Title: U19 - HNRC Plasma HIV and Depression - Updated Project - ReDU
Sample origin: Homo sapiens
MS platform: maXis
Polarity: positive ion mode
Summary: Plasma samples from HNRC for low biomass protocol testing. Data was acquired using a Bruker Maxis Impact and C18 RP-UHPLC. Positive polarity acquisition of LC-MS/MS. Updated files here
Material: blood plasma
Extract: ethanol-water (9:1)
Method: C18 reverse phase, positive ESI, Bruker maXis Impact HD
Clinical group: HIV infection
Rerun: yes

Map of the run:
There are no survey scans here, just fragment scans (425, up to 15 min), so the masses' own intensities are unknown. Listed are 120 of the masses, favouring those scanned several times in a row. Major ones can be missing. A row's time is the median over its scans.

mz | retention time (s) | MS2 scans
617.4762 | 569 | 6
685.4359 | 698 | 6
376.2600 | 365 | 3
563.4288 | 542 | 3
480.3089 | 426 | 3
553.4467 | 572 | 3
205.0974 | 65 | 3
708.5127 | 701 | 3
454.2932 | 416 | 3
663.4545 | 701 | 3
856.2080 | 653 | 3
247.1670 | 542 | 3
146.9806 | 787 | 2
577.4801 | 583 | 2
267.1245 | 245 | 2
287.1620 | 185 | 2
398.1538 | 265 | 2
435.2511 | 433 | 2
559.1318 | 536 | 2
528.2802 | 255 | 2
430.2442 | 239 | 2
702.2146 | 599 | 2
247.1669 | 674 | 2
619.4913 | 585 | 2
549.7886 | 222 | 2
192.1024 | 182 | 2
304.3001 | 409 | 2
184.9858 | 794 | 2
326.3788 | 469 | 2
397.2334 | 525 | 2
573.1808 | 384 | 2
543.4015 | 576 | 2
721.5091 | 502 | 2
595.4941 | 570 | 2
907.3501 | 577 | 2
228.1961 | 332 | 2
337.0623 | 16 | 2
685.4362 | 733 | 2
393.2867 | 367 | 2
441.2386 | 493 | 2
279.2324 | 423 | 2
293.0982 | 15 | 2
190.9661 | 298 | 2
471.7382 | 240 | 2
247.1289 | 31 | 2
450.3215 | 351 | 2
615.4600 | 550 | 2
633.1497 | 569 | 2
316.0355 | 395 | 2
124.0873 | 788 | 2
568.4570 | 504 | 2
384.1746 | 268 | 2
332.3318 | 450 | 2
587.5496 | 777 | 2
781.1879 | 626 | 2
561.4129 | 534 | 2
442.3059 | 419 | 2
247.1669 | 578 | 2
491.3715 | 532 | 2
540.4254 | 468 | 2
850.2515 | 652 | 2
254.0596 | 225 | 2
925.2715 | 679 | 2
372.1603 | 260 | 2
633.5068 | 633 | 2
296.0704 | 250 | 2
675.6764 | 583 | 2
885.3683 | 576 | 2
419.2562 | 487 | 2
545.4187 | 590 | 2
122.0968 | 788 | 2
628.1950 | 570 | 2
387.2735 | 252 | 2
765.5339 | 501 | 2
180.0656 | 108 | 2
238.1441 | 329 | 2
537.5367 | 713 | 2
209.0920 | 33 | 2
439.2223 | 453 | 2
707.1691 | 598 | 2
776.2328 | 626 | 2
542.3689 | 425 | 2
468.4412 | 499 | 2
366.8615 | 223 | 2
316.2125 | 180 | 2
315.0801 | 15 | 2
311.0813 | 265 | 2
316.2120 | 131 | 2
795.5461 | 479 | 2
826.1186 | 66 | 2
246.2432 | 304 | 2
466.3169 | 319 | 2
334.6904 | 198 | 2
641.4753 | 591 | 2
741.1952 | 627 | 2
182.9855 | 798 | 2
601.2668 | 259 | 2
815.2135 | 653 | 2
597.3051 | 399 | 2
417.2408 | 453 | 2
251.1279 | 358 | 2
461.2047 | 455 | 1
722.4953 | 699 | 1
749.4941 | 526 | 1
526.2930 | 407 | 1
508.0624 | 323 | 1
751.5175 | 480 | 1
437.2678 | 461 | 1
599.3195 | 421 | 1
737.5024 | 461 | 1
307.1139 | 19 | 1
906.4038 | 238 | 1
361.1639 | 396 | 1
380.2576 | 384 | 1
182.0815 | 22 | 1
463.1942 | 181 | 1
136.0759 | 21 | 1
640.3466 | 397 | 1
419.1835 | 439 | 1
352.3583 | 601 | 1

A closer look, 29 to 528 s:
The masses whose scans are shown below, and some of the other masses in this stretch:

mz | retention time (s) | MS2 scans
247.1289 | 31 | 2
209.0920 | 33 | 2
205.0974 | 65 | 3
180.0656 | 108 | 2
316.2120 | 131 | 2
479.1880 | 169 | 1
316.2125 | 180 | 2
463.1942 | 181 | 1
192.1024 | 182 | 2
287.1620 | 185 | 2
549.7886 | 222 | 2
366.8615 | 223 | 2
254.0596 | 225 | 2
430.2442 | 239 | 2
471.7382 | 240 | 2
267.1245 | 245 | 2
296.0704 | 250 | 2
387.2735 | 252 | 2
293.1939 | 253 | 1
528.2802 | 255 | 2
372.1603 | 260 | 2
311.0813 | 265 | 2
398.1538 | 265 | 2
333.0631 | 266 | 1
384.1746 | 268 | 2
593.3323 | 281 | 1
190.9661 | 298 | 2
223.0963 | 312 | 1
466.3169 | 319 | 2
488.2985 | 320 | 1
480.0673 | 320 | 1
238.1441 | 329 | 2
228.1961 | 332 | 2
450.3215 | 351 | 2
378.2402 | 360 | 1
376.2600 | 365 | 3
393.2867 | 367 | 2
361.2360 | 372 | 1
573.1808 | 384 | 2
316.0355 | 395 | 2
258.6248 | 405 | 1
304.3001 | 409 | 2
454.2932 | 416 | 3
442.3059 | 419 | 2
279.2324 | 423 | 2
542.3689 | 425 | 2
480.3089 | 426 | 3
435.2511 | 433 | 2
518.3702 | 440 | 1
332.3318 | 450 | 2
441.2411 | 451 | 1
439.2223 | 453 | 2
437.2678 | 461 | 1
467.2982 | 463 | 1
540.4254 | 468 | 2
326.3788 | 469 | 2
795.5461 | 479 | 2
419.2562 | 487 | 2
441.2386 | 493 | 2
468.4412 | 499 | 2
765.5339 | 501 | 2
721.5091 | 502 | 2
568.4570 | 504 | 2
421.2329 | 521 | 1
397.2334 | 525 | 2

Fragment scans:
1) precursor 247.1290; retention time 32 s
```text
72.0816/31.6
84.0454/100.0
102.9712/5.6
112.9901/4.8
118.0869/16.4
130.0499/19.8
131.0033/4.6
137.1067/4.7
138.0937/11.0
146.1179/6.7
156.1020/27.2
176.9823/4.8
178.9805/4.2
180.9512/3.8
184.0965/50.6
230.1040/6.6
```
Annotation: [M+H]+ of C10H18N2O5; best candidate, uncertain: gamma-glutamylvaline, CC(C)C(NC(=O)CCC(N)C(=O)O)C(=O)O. Likely class: Carboxylic acids and derivatives.
Candidates for C10H18N2O5 [M+H]+, with the chance of each: gamma-glutamylvaline, CC(C)C(NC(=O)CCC(N)C(=O)O)C(=O)O: 0.55; 2-amino-5-[[(1S)-1-carboxybutyl]amino]-5-oxopentanoic acid, CCCC(NC(=O)CCC(N)C(=O)O)C(=O)O: 0.04; H-glu-val-oh, CC(C)C(NC(=O)C(N)CCC(=O)O)C(=O)O: 0.03; none of these: 0.38
Peaks: m/z 72.0816 C4H10N+; m/z 84.0454 C4H6NO+; m/z 118.0869 C5H12NO2+; m/z 130.0499 C5H8NO3+; m/z 137.1067 C8H13N2+; m/z 146.1179 C7H16NO2+; m/z 156.1020 C8H14NO2+; m/z 184.0965 C9H14NO3+

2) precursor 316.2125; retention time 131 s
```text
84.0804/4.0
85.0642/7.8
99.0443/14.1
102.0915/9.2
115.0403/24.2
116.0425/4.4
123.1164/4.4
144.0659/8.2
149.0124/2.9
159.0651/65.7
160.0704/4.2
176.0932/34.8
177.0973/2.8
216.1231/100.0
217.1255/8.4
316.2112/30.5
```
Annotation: [M+H]+ of C16H29NO5; best candidate, uncertain: COC(=O)CCC(=O)OCCN1C(C)(C)CC(O)CC1(C)C.
Candidates for C16H29NO5 [M+H]+, with the chance of each: COC(=O)CCC(=O)OCCN1C(C)(C)CC(O)CC1(C)C: 0.65; C=C(CC(=O)OC)OOCCN1C(C)(C)CC(O)CC1(C)C: 0.06; COC(=O)CCC(=O)OCCN1C(C)(C)CCC(O)C1(C)C: 0.03; none of these: 0.26
Peaks: m/z 84.0804 C5H10N+; m/z 85.0642 C5H9O+; m/z 99.0443 C5H7O2+; m/z 102.0915 C5H12NO+; m/z 123.1164 C9H15+; m/z 144.0659 C6H10NO3+; m/z 159.0651 C7H11O4+; m/z 216.1231 C10H18NO4+; m/z 316.2112 C16H30NO5+ (precursor)

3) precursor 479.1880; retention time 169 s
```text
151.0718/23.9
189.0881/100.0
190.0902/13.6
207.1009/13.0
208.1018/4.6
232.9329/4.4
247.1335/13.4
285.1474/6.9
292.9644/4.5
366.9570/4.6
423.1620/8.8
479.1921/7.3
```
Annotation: C20H27N6O8+; most likely C20H26N6O8 as [M+H]+. No structure assigned.
Peaks: m/z 151.0718 C4H11N2O4+; m/z 247.1335 C15H19O3+; m/z 423.1620 C17H23N6O7+; m/z 479.1921 C20H27N6O8+ (precursor)

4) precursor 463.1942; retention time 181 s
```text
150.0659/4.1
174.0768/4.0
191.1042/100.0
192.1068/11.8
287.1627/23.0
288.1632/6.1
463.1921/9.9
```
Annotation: Tentatively abacavir 5'-glucuronide, Nc1nc(NC2CC2)c2ncn(C3C=CC(COC4OC(C(=O)O)C(O)C(O)C4O)C3)c2n1 or a related isomer (C20H26N6O7, [M+H]+). Likely class: Purine nucleosides.
Peaks: m/z 150.0659 C7H8N3O+; m/z 191.1042 C8H11N6+; m/z 287.1627 C14H19N6O+; m/z 463.1921 C20H27N6O7+ (precursor)

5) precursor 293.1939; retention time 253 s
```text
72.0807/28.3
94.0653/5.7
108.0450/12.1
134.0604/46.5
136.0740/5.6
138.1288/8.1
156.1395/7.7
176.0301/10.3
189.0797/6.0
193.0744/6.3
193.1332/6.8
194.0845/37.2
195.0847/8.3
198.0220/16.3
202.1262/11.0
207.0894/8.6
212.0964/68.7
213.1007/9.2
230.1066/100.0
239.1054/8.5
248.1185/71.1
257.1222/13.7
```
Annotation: Small ions: 94.0653 C6H8N+, 72.0807 C4H10N+.

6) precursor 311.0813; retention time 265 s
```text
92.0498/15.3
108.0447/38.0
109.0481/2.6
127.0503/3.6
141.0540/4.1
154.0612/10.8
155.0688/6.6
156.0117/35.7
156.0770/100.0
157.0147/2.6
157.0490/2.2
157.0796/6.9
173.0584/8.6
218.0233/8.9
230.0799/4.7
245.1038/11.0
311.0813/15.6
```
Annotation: [M+H]+ of C12H14N4O4S, probably Sulfadimethoxine, COc1cc(NS(=O)(=O)c2ccc(N)cc2)nc(OC)n1.
Candidates for C12H14N4O4S [M+H]+, with the chance of each: Sulfadimethoxine, COc1cc(NS(=O)(=O)c2ccc(N)cc2)nc(OC)n1: 0.79; sulphamoprine, COc1cc(OC)nc(NS(=O)(=O)c2ccc(N)cc2)n1: 0.09; Sulfadoxine, COc1ncnc(NS(=O)(=O)c2ccc(N)cc2)c1OC: 0.05; none of these: 0.07
Peaks: m/z 92.0498 C6H6N+; m/z 108.0447 C6H6NO+; m/z 141.0540 C7H9O3+; m/z 154.0612 C6H8N3O2+; m/z 156.0117 C6H6NO2S+; m/z 156.0770 C6H10N3O2+; m/z 218.0233 C6H8N3O4S+; m/z 245.1038 C12H13N4O2+; m/z 311.0813 C12H15N4O4S+ (precursor)

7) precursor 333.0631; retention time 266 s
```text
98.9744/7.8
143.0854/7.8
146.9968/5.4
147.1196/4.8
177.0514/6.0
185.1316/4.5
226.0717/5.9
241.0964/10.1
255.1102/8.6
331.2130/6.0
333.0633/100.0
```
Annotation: Appears at about the same time as scan 6, and the two masses fit one molecule, C12H14N4O4S, as [M+H]+ there and [M+Na]+ here. So this ion is probably C12H14N4NaO4S+.

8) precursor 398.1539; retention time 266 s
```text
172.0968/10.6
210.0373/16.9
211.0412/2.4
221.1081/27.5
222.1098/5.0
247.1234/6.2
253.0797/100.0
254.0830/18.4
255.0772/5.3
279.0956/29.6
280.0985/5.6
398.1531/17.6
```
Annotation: [M+H]+ of C21H23N3O3S, probably O=C(O)COCCN1CCN(C2=Nc3ccccc3Sc3ccccc32)CC1.
Candidates for C21H23N3O3S [M+H]+, with the chance of each: O=C(O)COCCN1CCN(C2=Nc3ccccc3Sc3ccccc32)CC1: 0.74; none of these: 0.26
Peaks: m/z 172.0968 C8H14NO3+; m/z 210.0373 C13H8NS+; m/z 221.1081 C15H13N2+; m/z 247.1234 C17H15N2+; m/z 253.0797 C15H13N2S+; m/z 255.0772 C14H11N2O3+; m/z 279.0956 C17H15N2S+; m/z 398.1531 C21H24N3O3S+ (precursor)

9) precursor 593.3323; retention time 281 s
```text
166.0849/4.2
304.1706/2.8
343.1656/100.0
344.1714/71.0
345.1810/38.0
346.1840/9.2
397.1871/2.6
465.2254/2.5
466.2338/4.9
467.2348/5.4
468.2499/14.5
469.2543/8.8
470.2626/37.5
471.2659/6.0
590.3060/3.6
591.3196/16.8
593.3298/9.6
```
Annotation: C33H45N4O6+; most likely C33H44N4O6 as [M+H]+. No structure assigned.
Candidates for C33H44N4O6 [M+H]+, with the chance of each: CCC1=C(C)C(=O)NC1CC1=NC(=Cc2[nH]c(CC3NC(=O)C(CC)C3C)c(C)c2CCC(=O)O)C(CCC(=O)O)=C1C (in silico): 0.12; CCC=C(C)C(Cc1[nH]c(C=C2N=C(CC3NC(=O)C(C)=C3CC)C(C)=C2CCC(=O)O)c(CCC(=O)O)c1C)NC=O: 0.04; none of these: 0.84
Peaks: m/z 343.1656 C19H23N2O4+; m/z 345.1810 C19H25N2O4+; m/z 466.2338 C26H32N3O5+; m/z 467.2348 C30H31N2O3+; m/z 468.2499 C26H34N3O5+; m/z 593.3298 C33H45N4O6+ (precursor)

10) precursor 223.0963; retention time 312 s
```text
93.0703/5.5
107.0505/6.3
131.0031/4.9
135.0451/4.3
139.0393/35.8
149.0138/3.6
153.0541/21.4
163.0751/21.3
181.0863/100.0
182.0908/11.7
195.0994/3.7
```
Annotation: Ion formula C12H15O4+; adduct and structure open.
Peaks: m/z 93.0703 C7H9+; m/z 135.0451 C8H7O2+; m/z 139.0393 C7H7O3+; m/z 153.0541 C8H9O3+; m/z 163.0751 C10H11O2+; m/z 181.0863 C10H13O3+

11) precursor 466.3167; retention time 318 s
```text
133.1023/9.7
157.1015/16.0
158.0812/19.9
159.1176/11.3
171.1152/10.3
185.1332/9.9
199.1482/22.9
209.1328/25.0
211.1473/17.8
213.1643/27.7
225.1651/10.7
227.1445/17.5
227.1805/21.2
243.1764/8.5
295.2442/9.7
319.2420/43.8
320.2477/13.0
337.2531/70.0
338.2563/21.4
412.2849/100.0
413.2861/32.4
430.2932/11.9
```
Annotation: Formula C26H43NO6, ion [M+H]+. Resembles glycocholic acid (O=C(O)CNC(=O)CCC(C)C1CCC2C3C(O)CC4CC(O)CCC4(C)C3CC(O)C12C) but not peak for peak; possibly an isomer.
Peaks: m/z 133.1023 C10H13+; m/z 157.1015 C12H13+; m/z 158.0812 C7H12NO3+; m/z 159.1176 C12H15+; m/z 185.1332 C14H17+; m/z 199.1482 C15H19+; m/z 209.1328 C16H17+; m/z 213.1643 C16H21+; m/z 227.1805 C17H23+; m/z 319.2420 C24H31+; m/z 337.2531 C24H33O+; m/z 412.2849 C26H38NO3+

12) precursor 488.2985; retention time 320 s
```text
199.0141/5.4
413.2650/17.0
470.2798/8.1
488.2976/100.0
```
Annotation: Elutes with scan 11, and together they fit one molecule, C26H43NO6, as [M+H]+ there and [M+Na]+ here. The ion is then C26H43NNaO6+.
Candidates for C26H43NO6 [M+Na]+, with the chance of each: CC(CCC(=O)NCC(=O)O)C1CCC2C3CC(O)C4CC(O)CCC4(C)C3CC(O)C12C: 0.29; glycocholic acid, CC(CCC(=O)NCC(=O)O)C1CCC2C3C(O)CC4CC(O)CCC4(C)C3CC(O)C12C: 0.14; glycohyocholic acid, CC(CCC(=O)NCC(=O)O)C1CCC2C3C(O)C(O)C4CC(O)CCC4(C)C3CCC12C: 0.09; CC(CCC(=O)NCC(=O)O)C1CCC2C3(O)CCC4CC(O)CCC4(C)C3CC(O)C12C: 0.08; none of these: 0.40
Peaks: m/z 413.2650 C24H38NaO4+; m/z 488.2976 C26H43NNaO6+ (precursor)

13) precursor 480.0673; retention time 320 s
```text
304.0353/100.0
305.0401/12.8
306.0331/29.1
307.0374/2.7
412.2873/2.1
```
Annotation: Mass differences fit C6H8O6 to 304.0353. Candidate ion formulas, none certain: C18H20NNaO11P+, score 0.25.

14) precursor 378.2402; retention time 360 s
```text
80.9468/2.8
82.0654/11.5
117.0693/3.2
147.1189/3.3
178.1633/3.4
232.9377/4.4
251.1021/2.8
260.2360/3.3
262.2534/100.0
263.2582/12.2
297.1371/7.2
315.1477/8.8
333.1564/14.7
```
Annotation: Ion formula C18H37NO5P+; adduct and structure open. Much of the strong signal is not assigned to this ion.

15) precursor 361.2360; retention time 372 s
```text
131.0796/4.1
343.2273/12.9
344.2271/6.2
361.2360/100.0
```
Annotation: Tentative composition C20H34NaO4+. Another ion of the same compound would help confirm this.

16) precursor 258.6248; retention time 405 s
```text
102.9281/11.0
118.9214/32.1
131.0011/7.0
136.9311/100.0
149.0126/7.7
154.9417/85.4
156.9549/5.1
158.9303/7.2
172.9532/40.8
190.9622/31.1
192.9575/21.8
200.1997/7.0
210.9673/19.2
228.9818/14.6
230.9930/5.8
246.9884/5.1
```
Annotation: Likely inorganic or metal-containing ion.

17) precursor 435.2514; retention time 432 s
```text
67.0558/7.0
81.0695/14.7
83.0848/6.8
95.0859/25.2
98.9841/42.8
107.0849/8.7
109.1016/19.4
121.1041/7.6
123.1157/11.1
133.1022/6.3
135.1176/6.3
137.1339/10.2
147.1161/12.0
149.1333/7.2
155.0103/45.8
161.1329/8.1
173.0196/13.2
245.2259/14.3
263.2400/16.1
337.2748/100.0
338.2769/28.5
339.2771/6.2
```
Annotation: A weak lead: LPA 18:2, C21H39O7P, [M+H]+.
Peaks: m/z 81.0695 C6H9+; m/z 83.0848 C6H11+; m/z 95.0859 C7H11+; m/z 98.9841 H4O4P+; m/z 107.0849 C8H11+; m/z 109.1016 C8H13+; m/z 133.1022 C10H13+; m/z 135.1176 C10H15+; m/z 147.1161 C11H15+; m/z 149.1333 C11H17+; m/z 155.0103 C3H8O5P+; m/z 161.1329 C12H17+; m/z 245.2259 C18H29+; m/z 337.2748 C21H37O3+

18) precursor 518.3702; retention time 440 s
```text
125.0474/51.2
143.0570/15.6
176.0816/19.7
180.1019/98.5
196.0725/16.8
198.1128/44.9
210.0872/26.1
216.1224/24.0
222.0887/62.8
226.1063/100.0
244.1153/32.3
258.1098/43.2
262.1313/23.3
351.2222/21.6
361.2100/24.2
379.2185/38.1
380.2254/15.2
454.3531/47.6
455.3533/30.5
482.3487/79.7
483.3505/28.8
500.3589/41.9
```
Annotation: C27H52NO8+; most likely C27H51NO8 as [M+H]+. No structure assigned.
Candidates for C27H51NO8 [M+H]+, with the chance of each: CCCCCCCCCCCCCCCC(=O)OC(CO)C(O)C(O)C(=O)CNC(C(=O)O)C(C)C (in silico): 0.07; CCCCCCCCCCCCCCCC(=O)OCC1OC(O)(CNC(C(=O)O)C(C)C)C(O)C1O (in silico): 0.04; none of these: 0.89
Peaks: m/z 125.0474 C6H7NO2+•; m/z 180.1019 C10H14NO2+; m/z 196.0725 C10H12O4+•; m/z 198.1128 C10H16NO3+; m/z 216.1224 C10H18NO4+; m/z 222.0887 C12H14O4+•; m/z 258.1098 C12H18O6+•; m/z 454.3531 C26H48NO5+; m/z 482.3487 C27H48NO6+; m/z 500.3589 C27H50NO7+

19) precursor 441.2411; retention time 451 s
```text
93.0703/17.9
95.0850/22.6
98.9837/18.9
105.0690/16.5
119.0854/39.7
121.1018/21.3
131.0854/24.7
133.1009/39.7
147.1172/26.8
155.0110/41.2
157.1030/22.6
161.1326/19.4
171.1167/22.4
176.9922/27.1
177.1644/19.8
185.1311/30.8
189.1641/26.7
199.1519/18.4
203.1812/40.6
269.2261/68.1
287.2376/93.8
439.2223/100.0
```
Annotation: Small ions: 171.1167 C13H15+, 161.1326 C12H17+, 147.1172 C11H15+, 133.1009 C10H13+, 131.0854 C10H11+, 121.1018 C9H13+, 119.0854 C9H11+, 95.0850 C7H11+, 93.0703 C7H9+.

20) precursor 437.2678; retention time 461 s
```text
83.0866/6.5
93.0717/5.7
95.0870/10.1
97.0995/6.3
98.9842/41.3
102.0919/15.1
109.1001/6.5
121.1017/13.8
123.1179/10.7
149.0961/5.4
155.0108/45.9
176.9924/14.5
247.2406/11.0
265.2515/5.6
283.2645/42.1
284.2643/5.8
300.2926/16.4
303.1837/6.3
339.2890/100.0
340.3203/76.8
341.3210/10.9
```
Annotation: Tentative composition C21H42O7P+.
Peaks: m/z 83.0866 C6H11+; m/z 98.9842 H4O4P+; m/z 121.1017 C9H13+; m/z 123.1179 C9H15+; m/z 149.0961 C10H13O+; m/z 155.0108 C3H8O5P+; m/z 283.2645 C18H35O2+; m/z 339.2890 C21H39O3+

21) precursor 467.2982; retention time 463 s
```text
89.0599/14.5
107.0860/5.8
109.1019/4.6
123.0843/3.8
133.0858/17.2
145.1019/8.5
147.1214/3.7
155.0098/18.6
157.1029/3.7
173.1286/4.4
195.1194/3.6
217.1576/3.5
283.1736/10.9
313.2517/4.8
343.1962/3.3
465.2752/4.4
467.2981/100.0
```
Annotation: Small ions: 173.1286 C8H17N2O2+, 145.1019 C11H13+, 109.1019 C8H13+, 107.0860 C8H11+, 89.0599 C4H9O2+.

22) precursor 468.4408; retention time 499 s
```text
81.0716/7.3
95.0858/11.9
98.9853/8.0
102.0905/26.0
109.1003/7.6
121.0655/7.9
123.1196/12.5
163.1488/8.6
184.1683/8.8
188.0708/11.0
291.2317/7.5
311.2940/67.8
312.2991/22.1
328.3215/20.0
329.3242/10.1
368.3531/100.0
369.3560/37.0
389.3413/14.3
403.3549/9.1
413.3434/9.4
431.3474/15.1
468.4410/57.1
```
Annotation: Tentatively CCCCCCCCCCCCCCCCCC(=O)OCCN1C(C)(C)CC(O)CC1(C)C or a related isomer (C29H57NO3, [M+H]+). Likely class: Fatty Acyls. This scan alone may not settle the call.
Peaks: m/z 95.0858 C7H11+; m/z 121.0655 C8H9O+; m/z 163.1488 C12H19+; m/z 311.2940 C20H39O2+; m/z 328.3215 C20H42NO2+; m/z 368.3531 C23H46NO2+; m/z 468.4410 C29H58NO3+ (precursor)

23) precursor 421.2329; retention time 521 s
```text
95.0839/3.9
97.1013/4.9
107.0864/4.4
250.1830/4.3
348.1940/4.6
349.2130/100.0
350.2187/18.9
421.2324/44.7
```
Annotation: C18H39NaO7P+; most likely C18H39O7P as [M+Na]+. No structure assigned.
Candidates for C18H39O7P [M+Na]+, with the chance of each: Tri(butoxyethyl)phosphate, CCCCOCCOP(=O)(OCCOCCCC)OCCOCCCC: 0.18; 2-[2-(2-dodecoxyethoxy)ethoxy]ethyl dihydrogen phosphate, CCCCCCCCCCCCOCCOCCOCCOP(=O)(O)O: 0.03; none of these: 0.79
Peaks: m/z 97.1013 C7H13+; m/z 107.0864 C8H11+; m/z 421.2324 C18H39NaO7P+ (precursor)

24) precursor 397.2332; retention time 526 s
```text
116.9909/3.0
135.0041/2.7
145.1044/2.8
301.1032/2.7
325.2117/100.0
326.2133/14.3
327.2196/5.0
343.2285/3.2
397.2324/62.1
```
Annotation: Candidate ion formulas, none certain: C20H33N2O6+, score 0.11.

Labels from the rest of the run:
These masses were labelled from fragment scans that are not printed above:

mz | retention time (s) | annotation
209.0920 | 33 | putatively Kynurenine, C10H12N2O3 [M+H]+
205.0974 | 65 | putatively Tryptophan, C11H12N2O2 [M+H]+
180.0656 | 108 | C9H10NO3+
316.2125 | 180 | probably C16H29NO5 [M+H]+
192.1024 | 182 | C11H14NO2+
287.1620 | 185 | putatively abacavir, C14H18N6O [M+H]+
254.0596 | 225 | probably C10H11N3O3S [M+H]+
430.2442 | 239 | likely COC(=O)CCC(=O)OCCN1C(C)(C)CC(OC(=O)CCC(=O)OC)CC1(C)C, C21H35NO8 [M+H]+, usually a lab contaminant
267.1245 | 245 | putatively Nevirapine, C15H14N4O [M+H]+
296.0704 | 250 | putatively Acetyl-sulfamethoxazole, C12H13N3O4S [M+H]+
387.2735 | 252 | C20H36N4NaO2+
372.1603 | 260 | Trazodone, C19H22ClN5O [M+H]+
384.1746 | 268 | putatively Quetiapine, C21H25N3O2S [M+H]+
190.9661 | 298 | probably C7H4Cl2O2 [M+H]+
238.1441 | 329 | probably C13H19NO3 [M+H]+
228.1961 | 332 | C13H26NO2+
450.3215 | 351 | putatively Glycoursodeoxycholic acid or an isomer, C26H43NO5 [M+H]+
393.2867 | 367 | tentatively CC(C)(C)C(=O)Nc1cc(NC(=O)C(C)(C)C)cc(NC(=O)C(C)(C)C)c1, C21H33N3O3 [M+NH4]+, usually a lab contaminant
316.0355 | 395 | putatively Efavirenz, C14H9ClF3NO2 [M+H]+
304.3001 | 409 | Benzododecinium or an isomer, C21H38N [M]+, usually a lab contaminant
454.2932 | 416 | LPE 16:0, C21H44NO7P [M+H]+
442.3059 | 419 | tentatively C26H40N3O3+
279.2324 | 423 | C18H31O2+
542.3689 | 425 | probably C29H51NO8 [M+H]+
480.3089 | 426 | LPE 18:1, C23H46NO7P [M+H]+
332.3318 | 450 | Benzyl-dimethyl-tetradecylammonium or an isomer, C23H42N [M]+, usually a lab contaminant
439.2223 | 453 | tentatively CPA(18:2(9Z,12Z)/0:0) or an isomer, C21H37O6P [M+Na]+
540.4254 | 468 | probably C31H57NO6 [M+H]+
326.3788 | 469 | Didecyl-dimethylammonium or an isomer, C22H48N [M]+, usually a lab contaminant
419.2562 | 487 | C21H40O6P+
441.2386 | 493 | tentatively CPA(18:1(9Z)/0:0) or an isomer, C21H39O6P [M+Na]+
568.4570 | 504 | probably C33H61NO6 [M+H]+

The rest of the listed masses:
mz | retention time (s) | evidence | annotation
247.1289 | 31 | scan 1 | tentatively gamma-glutamylvaline, C10H18N2O5 [M+H]+
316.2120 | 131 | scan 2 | tentatively COC(=O)CCC(=O)OCCN1C(C)(C)CC(O)CC1(C)C, C16H29NO5 [M+H]+, usually a lab contaminant
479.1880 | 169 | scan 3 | probably C20H26N6O8 [M+H]+
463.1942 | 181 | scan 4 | tentatively abacavir 5'-glucuronide or an isomer, C20H26N6O7 [M+H]+
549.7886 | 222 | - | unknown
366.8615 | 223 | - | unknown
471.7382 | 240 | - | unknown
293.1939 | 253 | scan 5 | unknown
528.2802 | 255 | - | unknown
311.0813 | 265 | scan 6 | likely Sulfadimethoxine, C12H14N4O4S [M+H]+, often an added standard
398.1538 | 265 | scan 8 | likely O=C(O)COCCN1CCN(C2=Nc3ccccc3Sc3ccccc32)CC1, C21H23N3O3S [M+H]+
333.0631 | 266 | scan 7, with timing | probably [M+Na]+ of the molecule that gives 311.0813 (likely Sulfadimethoxine), often an added standard
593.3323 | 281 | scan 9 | probably C33H44N4O6 [M+H]+
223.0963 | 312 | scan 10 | C12H15O4+
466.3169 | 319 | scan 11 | tentatively glycocholic acid or an isomer, C26H43NO6 [M+H]+
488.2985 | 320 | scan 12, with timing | probably [M+Na]+ of the molecule that gives 466.3169 (tentatively glycocholic acid or an isomer)
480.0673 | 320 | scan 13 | unknown
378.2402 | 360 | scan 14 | probably C18H37NO5P+ (the spectrum may be mixed)
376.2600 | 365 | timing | probably [M+H]+ of the molecule that gives 393.2867 (C21H33N3O3), usually a lab contaminant
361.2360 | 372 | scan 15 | tentatively C20H34NaO4+
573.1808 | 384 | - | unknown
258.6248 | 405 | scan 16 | probably an inorganic or metal-containing ion
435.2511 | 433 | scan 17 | tentatively LPA 18:2, C21H39O7P [M+H]+
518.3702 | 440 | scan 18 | probably C27H51NO8 [M+H]+
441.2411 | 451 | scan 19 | unknown
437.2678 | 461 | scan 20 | tentatively C21H42O7P+
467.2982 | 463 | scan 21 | unknown
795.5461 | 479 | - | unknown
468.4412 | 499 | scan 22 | tentatively CCCCCCCCCCCCCCCCCC(=O)OCCN1C(C)(C)CC(O)CC1(C)C or an isomer, C29H57NO3 [M+H]+, usually a lab contaminant
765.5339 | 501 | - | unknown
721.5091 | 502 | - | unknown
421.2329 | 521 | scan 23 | probably C18H39O7P [M+Na]+
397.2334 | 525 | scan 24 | unknown

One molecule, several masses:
- At 265 s, 2 masses probably come from one molecule, likely Sulfadimethoxine (C12H14N4O4S), often an added standard: 311.0813 [M+H]+ and 333.0631 [M+Na]+.
- At 319 s, 2 masses probably come from one molecule, tentatively glycocholic acid or an isomer (C26H43NO6): 466.3169 [M+H]+ and 488.2985 [M+Na]+.
- At 367 s, 2 masses probably come from one molecule, tentatively CC(C)(C)C(=O)Nc1cc(NC(=O)C(C)(C)C)cc(NC(=O)C(C)(C)C)c1 (C21H33N3O3), usually a lab contaminant: 393.2867 [M+NH4]+ and 376.2600 [M+H]+.